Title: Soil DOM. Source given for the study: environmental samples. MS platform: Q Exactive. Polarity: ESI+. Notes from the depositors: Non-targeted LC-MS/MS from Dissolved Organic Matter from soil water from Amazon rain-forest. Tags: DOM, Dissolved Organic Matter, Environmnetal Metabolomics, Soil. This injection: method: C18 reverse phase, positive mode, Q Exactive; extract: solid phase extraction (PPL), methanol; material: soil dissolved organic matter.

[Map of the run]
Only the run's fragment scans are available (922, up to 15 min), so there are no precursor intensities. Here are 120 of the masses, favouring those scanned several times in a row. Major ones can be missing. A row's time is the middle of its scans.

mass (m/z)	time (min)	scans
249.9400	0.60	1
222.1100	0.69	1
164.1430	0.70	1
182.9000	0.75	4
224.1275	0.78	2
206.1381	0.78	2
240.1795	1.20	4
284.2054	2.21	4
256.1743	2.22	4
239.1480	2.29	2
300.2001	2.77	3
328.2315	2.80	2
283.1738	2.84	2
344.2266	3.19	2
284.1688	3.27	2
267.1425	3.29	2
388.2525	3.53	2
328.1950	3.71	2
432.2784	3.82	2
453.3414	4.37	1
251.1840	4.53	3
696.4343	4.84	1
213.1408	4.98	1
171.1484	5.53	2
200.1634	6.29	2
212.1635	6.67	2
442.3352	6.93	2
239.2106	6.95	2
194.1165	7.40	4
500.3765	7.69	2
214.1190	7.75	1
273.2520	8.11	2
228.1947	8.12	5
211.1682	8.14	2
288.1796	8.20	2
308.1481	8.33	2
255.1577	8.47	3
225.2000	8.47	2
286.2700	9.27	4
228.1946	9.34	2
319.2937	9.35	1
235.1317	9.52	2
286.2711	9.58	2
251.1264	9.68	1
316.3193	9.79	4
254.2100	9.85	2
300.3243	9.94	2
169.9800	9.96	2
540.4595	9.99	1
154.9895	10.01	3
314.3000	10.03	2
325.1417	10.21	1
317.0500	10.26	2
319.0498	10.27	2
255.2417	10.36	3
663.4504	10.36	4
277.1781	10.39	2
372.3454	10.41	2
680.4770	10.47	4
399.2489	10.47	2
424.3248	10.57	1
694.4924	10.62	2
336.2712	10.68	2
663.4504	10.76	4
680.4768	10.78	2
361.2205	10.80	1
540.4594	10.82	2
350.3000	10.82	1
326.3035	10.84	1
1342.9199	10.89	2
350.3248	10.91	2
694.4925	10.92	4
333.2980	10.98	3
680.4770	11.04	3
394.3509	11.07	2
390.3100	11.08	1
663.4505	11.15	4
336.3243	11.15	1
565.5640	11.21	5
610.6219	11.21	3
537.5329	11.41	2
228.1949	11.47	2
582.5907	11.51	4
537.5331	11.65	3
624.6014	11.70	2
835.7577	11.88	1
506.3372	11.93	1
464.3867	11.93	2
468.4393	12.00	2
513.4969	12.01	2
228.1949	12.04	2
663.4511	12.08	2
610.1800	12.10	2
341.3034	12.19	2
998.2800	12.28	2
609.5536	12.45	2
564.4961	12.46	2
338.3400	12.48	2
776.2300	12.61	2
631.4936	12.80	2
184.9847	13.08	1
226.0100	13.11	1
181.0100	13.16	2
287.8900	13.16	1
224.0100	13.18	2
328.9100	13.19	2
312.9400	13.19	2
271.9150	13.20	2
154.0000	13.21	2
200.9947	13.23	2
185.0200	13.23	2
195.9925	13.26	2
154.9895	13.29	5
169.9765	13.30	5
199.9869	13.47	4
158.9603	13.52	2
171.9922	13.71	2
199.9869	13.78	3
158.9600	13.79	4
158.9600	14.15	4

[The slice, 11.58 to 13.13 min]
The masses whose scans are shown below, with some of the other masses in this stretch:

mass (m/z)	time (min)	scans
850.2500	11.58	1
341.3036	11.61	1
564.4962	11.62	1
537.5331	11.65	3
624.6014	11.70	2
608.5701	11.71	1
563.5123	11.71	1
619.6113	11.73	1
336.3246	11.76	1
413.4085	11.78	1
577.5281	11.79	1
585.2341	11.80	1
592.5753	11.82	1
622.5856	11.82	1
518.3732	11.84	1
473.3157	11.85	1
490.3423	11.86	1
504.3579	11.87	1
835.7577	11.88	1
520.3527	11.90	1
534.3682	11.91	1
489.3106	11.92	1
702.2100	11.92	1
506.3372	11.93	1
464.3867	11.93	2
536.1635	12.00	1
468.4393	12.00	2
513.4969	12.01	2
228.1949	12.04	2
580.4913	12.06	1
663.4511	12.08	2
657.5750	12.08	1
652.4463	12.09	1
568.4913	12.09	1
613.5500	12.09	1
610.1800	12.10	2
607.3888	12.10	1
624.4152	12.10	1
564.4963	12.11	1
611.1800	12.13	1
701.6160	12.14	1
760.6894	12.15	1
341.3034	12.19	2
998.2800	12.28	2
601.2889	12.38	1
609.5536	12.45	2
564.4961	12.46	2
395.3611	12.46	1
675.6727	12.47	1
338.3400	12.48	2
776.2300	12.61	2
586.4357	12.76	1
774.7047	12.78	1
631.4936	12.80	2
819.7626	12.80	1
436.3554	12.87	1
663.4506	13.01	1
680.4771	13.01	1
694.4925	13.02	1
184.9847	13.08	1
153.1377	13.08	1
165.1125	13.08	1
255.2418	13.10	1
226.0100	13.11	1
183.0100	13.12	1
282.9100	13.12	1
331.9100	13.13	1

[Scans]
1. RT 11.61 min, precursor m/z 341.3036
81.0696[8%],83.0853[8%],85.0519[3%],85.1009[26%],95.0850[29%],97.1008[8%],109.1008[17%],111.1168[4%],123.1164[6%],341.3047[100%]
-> The ion is C21H41O3+. Confidence 1.00.

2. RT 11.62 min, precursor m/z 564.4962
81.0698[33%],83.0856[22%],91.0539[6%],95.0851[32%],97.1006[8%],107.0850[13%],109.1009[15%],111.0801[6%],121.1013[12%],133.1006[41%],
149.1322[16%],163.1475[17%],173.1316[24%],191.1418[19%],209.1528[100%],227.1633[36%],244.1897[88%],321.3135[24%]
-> Tentative composition C35H66NO4+. Confidence 0.82.

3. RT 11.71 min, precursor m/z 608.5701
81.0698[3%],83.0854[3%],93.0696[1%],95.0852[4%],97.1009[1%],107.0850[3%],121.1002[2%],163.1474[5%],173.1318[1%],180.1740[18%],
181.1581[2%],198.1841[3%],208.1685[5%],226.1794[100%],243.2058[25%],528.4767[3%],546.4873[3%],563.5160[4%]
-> Low-mass fragments fit 163.1474 C12H19+. Tentative formulas, best first: C37H74N3O3+, score 0.74. The first would be C37H73N3O3 as [M+H]+.

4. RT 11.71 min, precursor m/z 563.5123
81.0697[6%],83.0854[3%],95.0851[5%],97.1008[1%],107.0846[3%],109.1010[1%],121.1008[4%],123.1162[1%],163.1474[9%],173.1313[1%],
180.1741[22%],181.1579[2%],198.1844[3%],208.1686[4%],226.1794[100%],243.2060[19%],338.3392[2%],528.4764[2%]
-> Tentative composition C35H67N2O3+. Confidence 0.65.
Structure candidates for C35H66N2O3 [M+H]+, most likely first: CCCCCCCCC=CCCCCCCCCCCCC(=O)NC(=O)CCCCCCCCCCCC(N)=O (in silico) (0.18); not listed (0.82)

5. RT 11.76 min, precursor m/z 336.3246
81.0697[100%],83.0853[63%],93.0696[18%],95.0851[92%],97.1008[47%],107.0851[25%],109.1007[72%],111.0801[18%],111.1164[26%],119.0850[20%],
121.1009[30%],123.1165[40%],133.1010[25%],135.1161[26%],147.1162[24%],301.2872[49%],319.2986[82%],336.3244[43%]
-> The ion is C22H42NO+. Confidence 0.99.

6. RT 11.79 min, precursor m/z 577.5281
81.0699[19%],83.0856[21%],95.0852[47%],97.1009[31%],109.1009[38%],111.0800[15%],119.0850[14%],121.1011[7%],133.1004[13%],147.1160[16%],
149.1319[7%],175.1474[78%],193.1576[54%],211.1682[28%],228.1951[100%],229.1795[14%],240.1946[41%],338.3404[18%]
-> Low-mass fragments fit 109.1009 C8H13+, 97.1009 C7H13+, 95.0852 C7H11+, 83.0856 C6H11+, 81.0699 C6H9+. Tentative formulas, best first: C36H69N2O3+, score 0.66. The first would be C36H68N2O3 as [M+H]+.

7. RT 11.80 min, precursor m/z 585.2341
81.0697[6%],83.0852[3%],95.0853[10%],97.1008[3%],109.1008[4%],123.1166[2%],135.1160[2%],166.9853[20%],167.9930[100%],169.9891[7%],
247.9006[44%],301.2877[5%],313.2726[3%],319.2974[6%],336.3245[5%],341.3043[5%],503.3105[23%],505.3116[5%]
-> Low-mass fragments fit 95.0853 C7H11+, 81.0697 C6H9+.

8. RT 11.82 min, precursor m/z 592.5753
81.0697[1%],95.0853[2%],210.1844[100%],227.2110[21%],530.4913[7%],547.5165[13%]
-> Losses from the precursor: C2H7N to 547.5165. Tentative formulas, best first: C37H74N3O2+, score 0.42.

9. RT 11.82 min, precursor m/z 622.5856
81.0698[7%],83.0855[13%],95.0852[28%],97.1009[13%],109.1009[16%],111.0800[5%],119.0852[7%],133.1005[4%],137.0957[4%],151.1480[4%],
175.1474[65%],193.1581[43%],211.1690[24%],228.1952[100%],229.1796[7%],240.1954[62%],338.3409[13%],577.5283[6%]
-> Low-mass fragments fit 119.0852 C9H11+, 109.1009 C8H13+, 97.1009 C7H13+, 95.0852 C7H11+, 83.0855 C6H11+.

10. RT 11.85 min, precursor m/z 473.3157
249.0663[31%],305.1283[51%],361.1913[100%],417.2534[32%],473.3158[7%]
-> Ion C29H46O3P+, likely [M+H]+ of C29H45O3P; structure open. Confidence 0.93.
Structure candidates for C29H45O3P [M+H]+, most likely first: CC(C)(C)c1ccc(OP(C)(=O)Oc2ccc(C(C)(C)C)cc2C(C)(C)C)c(C(C)(C)C)c1 (0.25); bis(2,4-ditert-butylphenyl) methyl phosphite, COP(Oc1ccc(C(C)(C)C)cc1C(C)(C)C)Oc1ccc(C(C)(C)C)cc1C(C)(C)C (0.14); Cc1cc(C(C)(C)C)c(OP(O)Oc2ccc(C(C)(C)C)cc2C(C)(C)C)c(C(C)(C)C)c1 (0.11); not listed (0.50)

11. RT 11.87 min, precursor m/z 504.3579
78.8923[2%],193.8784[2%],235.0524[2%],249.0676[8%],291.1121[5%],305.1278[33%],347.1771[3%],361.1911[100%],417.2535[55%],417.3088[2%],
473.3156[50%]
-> Losses from the precursor: CH5N to 473.3156. Tentative formulas, best first: C30H51NO3P+, score 0.23.

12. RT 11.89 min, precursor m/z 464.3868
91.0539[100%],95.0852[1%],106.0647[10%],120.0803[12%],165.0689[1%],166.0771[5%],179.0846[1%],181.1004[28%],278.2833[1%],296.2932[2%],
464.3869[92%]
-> The ion is C32H50NO+. Confidence 1.00.

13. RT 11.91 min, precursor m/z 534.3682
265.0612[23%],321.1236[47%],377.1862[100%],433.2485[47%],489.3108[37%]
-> Losses from the precursor: C2H7N to 489.3108. Tentative formulas, best first: C31H53NO4P+, score 0.37.

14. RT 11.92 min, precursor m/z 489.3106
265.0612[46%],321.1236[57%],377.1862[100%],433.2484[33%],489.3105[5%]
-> Ion C29H46O4P+, likely [M+H]+ of C29H45O4P; structure open. Confidence 0.95. Likely class: Organic phosphoric acids and derivatives.

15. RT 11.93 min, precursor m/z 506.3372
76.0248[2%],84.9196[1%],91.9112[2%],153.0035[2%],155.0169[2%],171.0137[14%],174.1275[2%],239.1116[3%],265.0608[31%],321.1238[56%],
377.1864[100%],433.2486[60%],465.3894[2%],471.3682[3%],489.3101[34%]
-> Elutes with scan 14, and the two masses fit one molecule, C29H45O4P, as [M+H]+ there and [M+NH4]+ here. Losses from the precursor: NH3 to 489.3101. Tentatively bis(2,4-ditert-butylphenyl) methyl phosphate, COP(=O)(Oc1ccc(C(C)(C)C)cc1C(C)(C)C)Oc1ccc(C(C)(C)C)cc1C(C)(C)C (C29H45O4P, [M+NH4]+). Confidence 0.64.
Structure candidates for C29H45O4P [M+NH4]+, most likely first: bis(2,4-ditert-butylphenyl) methyl phosphate, COP(=O)(Oc1ccc(C(C)(C)C)cc1C(C)(C)C)Oc1ccc(C(C)(C)C)cc1C(C)(C)C (0.64); not listed (0.36)

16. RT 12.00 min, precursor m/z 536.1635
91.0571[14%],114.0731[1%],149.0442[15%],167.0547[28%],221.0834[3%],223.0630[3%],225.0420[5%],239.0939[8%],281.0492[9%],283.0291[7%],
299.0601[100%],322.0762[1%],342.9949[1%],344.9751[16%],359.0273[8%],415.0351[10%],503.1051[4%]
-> Likely siloxane background ion. Confidence 0.95.

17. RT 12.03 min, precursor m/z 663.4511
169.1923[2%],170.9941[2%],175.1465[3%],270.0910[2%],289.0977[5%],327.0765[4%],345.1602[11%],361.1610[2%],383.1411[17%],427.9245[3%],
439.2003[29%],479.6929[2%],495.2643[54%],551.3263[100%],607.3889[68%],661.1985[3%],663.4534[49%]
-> [M+H]+, C42H63O4P, CC(C)(C)c1ccc(OP(=O)(Oc2ccc(C(C)(C)C)cc2C(C)(C)C)Oc2ccc(C(C)(C)C)cc2C(C)(C)C)c(C(C)(C)C)c1, Tris(2,4-di-tert-butylphenyl)phosphate [level 2] Isomers are not excluded. Compound class: Organic acids and derivatives > Organic phosphoric acids and derivatives.

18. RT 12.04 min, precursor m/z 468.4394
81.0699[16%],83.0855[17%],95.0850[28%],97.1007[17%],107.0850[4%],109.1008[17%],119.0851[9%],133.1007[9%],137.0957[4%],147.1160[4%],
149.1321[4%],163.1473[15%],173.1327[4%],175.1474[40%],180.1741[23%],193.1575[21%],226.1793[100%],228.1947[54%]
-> Tentative composition C29H58NO3+. Confidence 0.59.

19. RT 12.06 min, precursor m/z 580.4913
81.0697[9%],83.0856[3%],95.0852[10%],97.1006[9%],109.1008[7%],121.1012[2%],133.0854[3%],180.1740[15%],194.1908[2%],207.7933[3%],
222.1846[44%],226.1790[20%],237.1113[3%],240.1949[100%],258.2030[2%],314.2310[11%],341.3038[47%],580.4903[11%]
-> The ion is C35H66NO5+. Confidence 0.99.

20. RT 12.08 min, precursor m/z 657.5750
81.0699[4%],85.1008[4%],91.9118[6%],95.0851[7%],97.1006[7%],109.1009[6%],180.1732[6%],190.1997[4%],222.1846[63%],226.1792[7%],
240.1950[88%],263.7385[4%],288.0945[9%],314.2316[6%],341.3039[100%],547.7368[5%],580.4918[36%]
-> Low-mass fragments fit 109.1009 C8H13+, 97.1006 C7H13+, 95.0851 C7H11+. Tentative formulas, best first: C38H77N2O6+, score 0.69.

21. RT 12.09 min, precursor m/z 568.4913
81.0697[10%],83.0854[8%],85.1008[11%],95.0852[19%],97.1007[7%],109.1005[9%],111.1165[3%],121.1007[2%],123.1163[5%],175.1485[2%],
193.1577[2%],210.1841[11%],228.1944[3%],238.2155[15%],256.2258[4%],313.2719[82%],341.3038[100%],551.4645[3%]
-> Ion C34H66NO5+, likely [M+H]+ of C34H65NO5; structure open. Confidence 0.71. Likely class: Glycerolipids.

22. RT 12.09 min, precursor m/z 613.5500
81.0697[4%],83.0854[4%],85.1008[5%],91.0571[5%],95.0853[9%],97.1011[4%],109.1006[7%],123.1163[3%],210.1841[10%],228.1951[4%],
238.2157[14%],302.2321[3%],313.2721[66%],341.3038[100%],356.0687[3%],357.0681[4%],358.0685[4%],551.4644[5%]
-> Low-mass fragments fit 109.1006 C8H13+, 95.0853 C7H11+, 85.1008 C6H13+. Tentative formulas, best first: C36H73N2O5+, score 0.24; C41H73O3+, score 0.16.

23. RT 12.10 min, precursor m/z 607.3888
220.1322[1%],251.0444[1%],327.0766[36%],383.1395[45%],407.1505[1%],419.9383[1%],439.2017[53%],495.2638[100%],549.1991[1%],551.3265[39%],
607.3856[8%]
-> Ion C38H56O4P+, likely [M+H]+ of C38H55O4P; structure open. Confidence 0.97. Likely class: Organic phosphoric acids and derivatives.
Structure candidates for C38H55O4P [M+H]+, most likely first: CC(C)(C)c1ccc(OP(=O)(Oc2ccc(C(C)(C)C)cc2C(C)(C)C)Oc2ccc(C(C)(C)C)cc2C(C)(C)C)cc1 (in silico) (0.15); (2-tert-butylphenyl) bis(2,4-ditert-butylphenyl) phosphate, CC(C)(C)c1ccc(OP(=O)(Oc2ccccc2C(C)(C)C)Oc2ccc(C(C)(C)C)cc2C(C)(C)C)c(C(C)(C)C)c1 (0.14); not listed (0.71)

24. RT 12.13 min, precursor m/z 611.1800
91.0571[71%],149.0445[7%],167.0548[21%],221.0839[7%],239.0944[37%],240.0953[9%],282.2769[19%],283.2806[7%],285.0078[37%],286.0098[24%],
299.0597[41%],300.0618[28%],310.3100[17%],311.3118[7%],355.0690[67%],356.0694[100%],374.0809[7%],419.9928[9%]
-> Likely siloxane background ion. Confidence 0.95.

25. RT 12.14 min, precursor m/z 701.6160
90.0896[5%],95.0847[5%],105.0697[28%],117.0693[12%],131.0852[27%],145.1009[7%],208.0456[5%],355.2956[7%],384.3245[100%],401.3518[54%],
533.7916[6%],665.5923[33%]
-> Tentatively CCCCCCC(O)CCCCCCCCCCC(=O)NCc1cccc(CNC(=O)CCCCCCCCCCC(O)CCCCCC)c1 or a related isomer (C44H80N2O4, [M+H]+). Confidence 0.52. Likely class: Fatty Acyls.

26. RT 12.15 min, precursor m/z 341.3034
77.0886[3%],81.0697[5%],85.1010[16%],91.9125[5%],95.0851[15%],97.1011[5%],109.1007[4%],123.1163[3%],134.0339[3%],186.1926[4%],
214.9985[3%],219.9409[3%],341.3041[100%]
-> The ion is C21H41O3+. Confidence 0.99.

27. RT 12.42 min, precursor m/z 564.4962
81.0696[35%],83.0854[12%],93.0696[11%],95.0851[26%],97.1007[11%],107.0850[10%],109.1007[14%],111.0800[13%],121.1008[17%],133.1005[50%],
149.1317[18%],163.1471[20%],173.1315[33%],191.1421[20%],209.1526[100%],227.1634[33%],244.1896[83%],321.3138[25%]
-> Tentative composition C35H66NO4+. Confidence 0.82.

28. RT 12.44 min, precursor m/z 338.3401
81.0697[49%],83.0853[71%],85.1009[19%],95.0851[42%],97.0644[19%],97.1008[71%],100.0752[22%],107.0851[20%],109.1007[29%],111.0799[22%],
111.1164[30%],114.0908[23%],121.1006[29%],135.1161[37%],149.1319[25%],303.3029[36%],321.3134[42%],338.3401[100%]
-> The ion is C22H44NO+. Confidence 1.00. Likely class: Fatty Acyls. Possibly formed in the source.

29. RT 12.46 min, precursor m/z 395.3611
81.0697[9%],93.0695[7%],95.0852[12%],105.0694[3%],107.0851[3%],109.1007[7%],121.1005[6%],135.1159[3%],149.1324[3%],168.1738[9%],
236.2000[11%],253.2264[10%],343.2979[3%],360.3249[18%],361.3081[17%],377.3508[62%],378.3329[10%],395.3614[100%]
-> The ion is C24H47N2O2+. Confidence 0.99.

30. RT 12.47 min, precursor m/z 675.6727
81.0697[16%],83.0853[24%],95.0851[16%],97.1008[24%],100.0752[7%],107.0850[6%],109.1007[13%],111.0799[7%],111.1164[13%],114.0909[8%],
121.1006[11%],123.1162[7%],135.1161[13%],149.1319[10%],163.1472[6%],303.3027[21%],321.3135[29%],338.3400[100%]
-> The ion is C44H87N2O2+. Confidence 0.99. Likely class: Fatty Acyls.

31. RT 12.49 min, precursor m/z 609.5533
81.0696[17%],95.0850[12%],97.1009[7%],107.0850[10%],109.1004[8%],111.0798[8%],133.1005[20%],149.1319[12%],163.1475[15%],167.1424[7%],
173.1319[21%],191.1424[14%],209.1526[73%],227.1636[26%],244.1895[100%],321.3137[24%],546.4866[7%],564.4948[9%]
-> Low-mass fragments fit 173.1319 C13H17+, 163.1475 C12H19+, 149.1319 C11H17+, 133.1005 C10H13+, 81.0696 C6H9+. Tentative formulas, best first: C37H73N2O4+, score 0.75.

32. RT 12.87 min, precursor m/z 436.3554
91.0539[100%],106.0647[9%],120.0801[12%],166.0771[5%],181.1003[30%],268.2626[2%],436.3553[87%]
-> Tentatively N,N-dibenzylhexadecanamide, CCCCCCCCCCCCCCCC(=O)N(Cc1ccccc1)Cc1ccccc1 or a related isomer (C30H45NO, [M+H]+). Confidence 0.68.

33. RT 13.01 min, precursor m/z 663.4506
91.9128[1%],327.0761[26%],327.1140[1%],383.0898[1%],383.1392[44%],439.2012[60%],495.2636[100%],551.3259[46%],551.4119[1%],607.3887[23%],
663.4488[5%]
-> The ion is C42H64O4P+. Confidence 0.99. Likely class: Organic phosphoric acids and derivatives.

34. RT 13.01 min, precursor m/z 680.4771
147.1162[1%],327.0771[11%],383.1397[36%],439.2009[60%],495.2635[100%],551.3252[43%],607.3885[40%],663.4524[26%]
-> [M+NH4]+ of C42H63O4P: Tris(2,4-di-tert-butylphenyl)phosphate, CC(C)(C)c1ccc(OP(=O)(Oc2ccc(C(C)(C)C)cc2C(C)(C)C)Oc2ccc(C(C)(C)C)cc2C(C)(C)C)c(C(C)(C)C)c1, or an isomer much like it. Confidence 0.92. Likely class: Organic phosphoric acids and derivatives.
Structure candidates for C42H63O4P [M+NH4]+, most likely first: Tris(2,4-di-tert-butylphenyl)phosphate, CC(C)(C)c1ccc(OP(=O)(Oc2ccc(C(C)(C)C)cc2C(C)(C)C)Oc2ccc(C(C)(C)C)cc2C(C)(C)C)c(C(C)(C)C)c1 (0.42); not listed (0.58)

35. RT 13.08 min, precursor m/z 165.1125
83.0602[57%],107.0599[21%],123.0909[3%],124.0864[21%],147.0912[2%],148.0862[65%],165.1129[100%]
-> The ion is C8H13N4+. Confidence 1.00.

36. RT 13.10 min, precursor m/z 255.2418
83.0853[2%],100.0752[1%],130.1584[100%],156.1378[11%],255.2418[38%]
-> Ion C15H31N2O+, likely [M+H]+ of C15H30N2O; structure open. Confidence 0.99. Likely class: Organic carbonic acids and derivatives.
Structure candidates for C15H30N2O [M+H]+, most likely first: 1,1-dibutyl-3-cyclohexylurea, CCCCN(CCCC)C(=O)NC1CCCCC1 (0.17); 3-cyclohexyl-1,1-bis(2-methylpropyl)urea, CC(C)CN(CC(C)C)C(=O)NC1CCCCC1 (0.17); not listed (0.66)

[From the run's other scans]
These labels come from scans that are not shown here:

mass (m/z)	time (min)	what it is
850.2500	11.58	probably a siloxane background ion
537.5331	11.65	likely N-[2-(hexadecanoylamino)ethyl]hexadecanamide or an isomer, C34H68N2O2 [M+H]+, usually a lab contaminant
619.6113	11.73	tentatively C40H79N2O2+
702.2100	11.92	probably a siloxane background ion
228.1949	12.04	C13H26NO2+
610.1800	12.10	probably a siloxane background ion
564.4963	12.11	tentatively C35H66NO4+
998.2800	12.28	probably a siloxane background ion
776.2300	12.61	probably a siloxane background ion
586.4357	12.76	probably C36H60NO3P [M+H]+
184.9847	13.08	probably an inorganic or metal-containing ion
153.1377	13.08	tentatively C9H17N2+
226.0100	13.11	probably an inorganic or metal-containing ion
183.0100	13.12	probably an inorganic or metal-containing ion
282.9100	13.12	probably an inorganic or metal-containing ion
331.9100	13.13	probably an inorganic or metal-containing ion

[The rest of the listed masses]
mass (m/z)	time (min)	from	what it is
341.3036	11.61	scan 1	C21H41O3+
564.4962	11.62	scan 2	tentatively C35H66NO4+
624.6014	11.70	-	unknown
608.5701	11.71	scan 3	unknown
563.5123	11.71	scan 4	tentatively C35H67N2O3+
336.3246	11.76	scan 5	C22H42NO+
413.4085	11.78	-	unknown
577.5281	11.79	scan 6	unknown
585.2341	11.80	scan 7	unknown
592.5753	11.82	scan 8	unknown
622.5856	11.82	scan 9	unknown
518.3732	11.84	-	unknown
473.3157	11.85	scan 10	probably C29H45O3P [M+H]+
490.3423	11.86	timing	probably [M+NH4]+ of the molecule that gives 473.3157 (C29H45O3P)
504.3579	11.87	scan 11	unknown
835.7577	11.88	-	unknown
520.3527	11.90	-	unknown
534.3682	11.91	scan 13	unknown
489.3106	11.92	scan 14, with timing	probably [M+H]+ of the molecule that gives 506.3372 (tentatively bis(2,4-ditert-butylphenyl) methyl phosphate), usually a lab contaminant
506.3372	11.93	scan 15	tentatively bis(2,4-ditert-butylphenyl) methyl phosphate, C29H45O4P [M+NH4]+, usually a lab contaminant
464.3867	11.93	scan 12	C32H50NO+
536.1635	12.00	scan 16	probably a siloxane background ion
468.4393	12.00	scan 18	tentatively C29H58NO3+
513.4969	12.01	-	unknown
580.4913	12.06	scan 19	C35H66NO5+
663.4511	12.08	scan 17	putatively Tris(2,4-di-tert-butylphenyl)phosphate, C42H63O4P [M+H]+, usually a lab contaminant
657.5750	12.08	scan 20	unknown
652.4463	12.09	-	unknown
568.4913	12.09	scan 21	probably C34H65NO5 [M+H]+
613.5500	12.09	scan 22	unknown
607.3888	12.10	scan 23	probably C38H55O4P [M+H]+
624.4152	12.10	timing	probably [M+NH4]+ of the molecule that gives 607.3888 (C38H55O4P)
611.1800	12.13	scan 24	probably a siloxane background ion
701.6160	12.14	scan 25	tentatively CCCCCCC(O)CCCCCCCCCCC(=O)NCc1cccc(CNC(=O)CCCCCCCCCCC(O)CCCCCC)c1 or an isomer, C44H80N2O4 [M+H]+, usually a lab contaminant
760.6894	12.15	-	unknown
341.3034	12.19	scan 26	C21H41O3+
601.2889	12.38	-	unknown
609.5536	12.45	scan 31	unknown
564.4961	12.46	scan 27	tentatively C35H66NO4+
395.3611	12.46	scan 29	C24H47N2O2+
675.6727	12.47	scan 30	C44H87N2O2+
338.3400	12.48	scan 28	C22H44NO+
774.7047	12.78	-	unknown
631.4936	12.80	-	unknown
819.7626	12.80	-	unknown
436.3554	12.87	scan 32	tentatively N,N-dibenzylhexadecanamide or an isomer, C30H45NO [M+H]+, usually a lab contaminant
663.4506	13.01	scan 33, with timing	probably [M+H]+ of the molecule that gives 680.4771 (Tris(2,4-di-tert-butylphenyl)phosphate or an isomer), usually a lab contaminant
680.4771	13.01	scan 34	Tris(2,4-di-tert-butylphenyl)phosphate or an isomer, C42H63O4P [M+NH4]+, usually a lab contaminant
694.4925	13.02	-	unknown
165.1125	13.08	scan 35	C8H13N4+
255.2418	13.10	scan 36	probably C15H30N2O [M+H]+

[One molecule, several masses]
- At 11.85 min, 2 masses probably come from one molecule, C29H45O3P: 473.3157 [M+H]+ and 490.3423 [M+NH4]+.
- At 11.93 min, 2 masses probably come from one molecule, tentatively bis(2,4-ditert-butylphenyl) methyl phosphate (C29H45O4P), usually a lab contaminant: 506.3372 [M+NH4]+ and 489.3106 [M+H]+.
- At 12.10 min, 2 masses probably come from one molecule, C38H55O4P: 607.3888 [M+H]+ and 624.4152 [M+NH4]+.
- At 13.01 min, 2 masses probably come from one molecule, Tris(2,4-di-tert-butylphenyl)phosphate or an isomer (C42H63O4P), usually a lab contaminant: 680.4771 [M+NH4]+ and 663.4506 [M+H]+.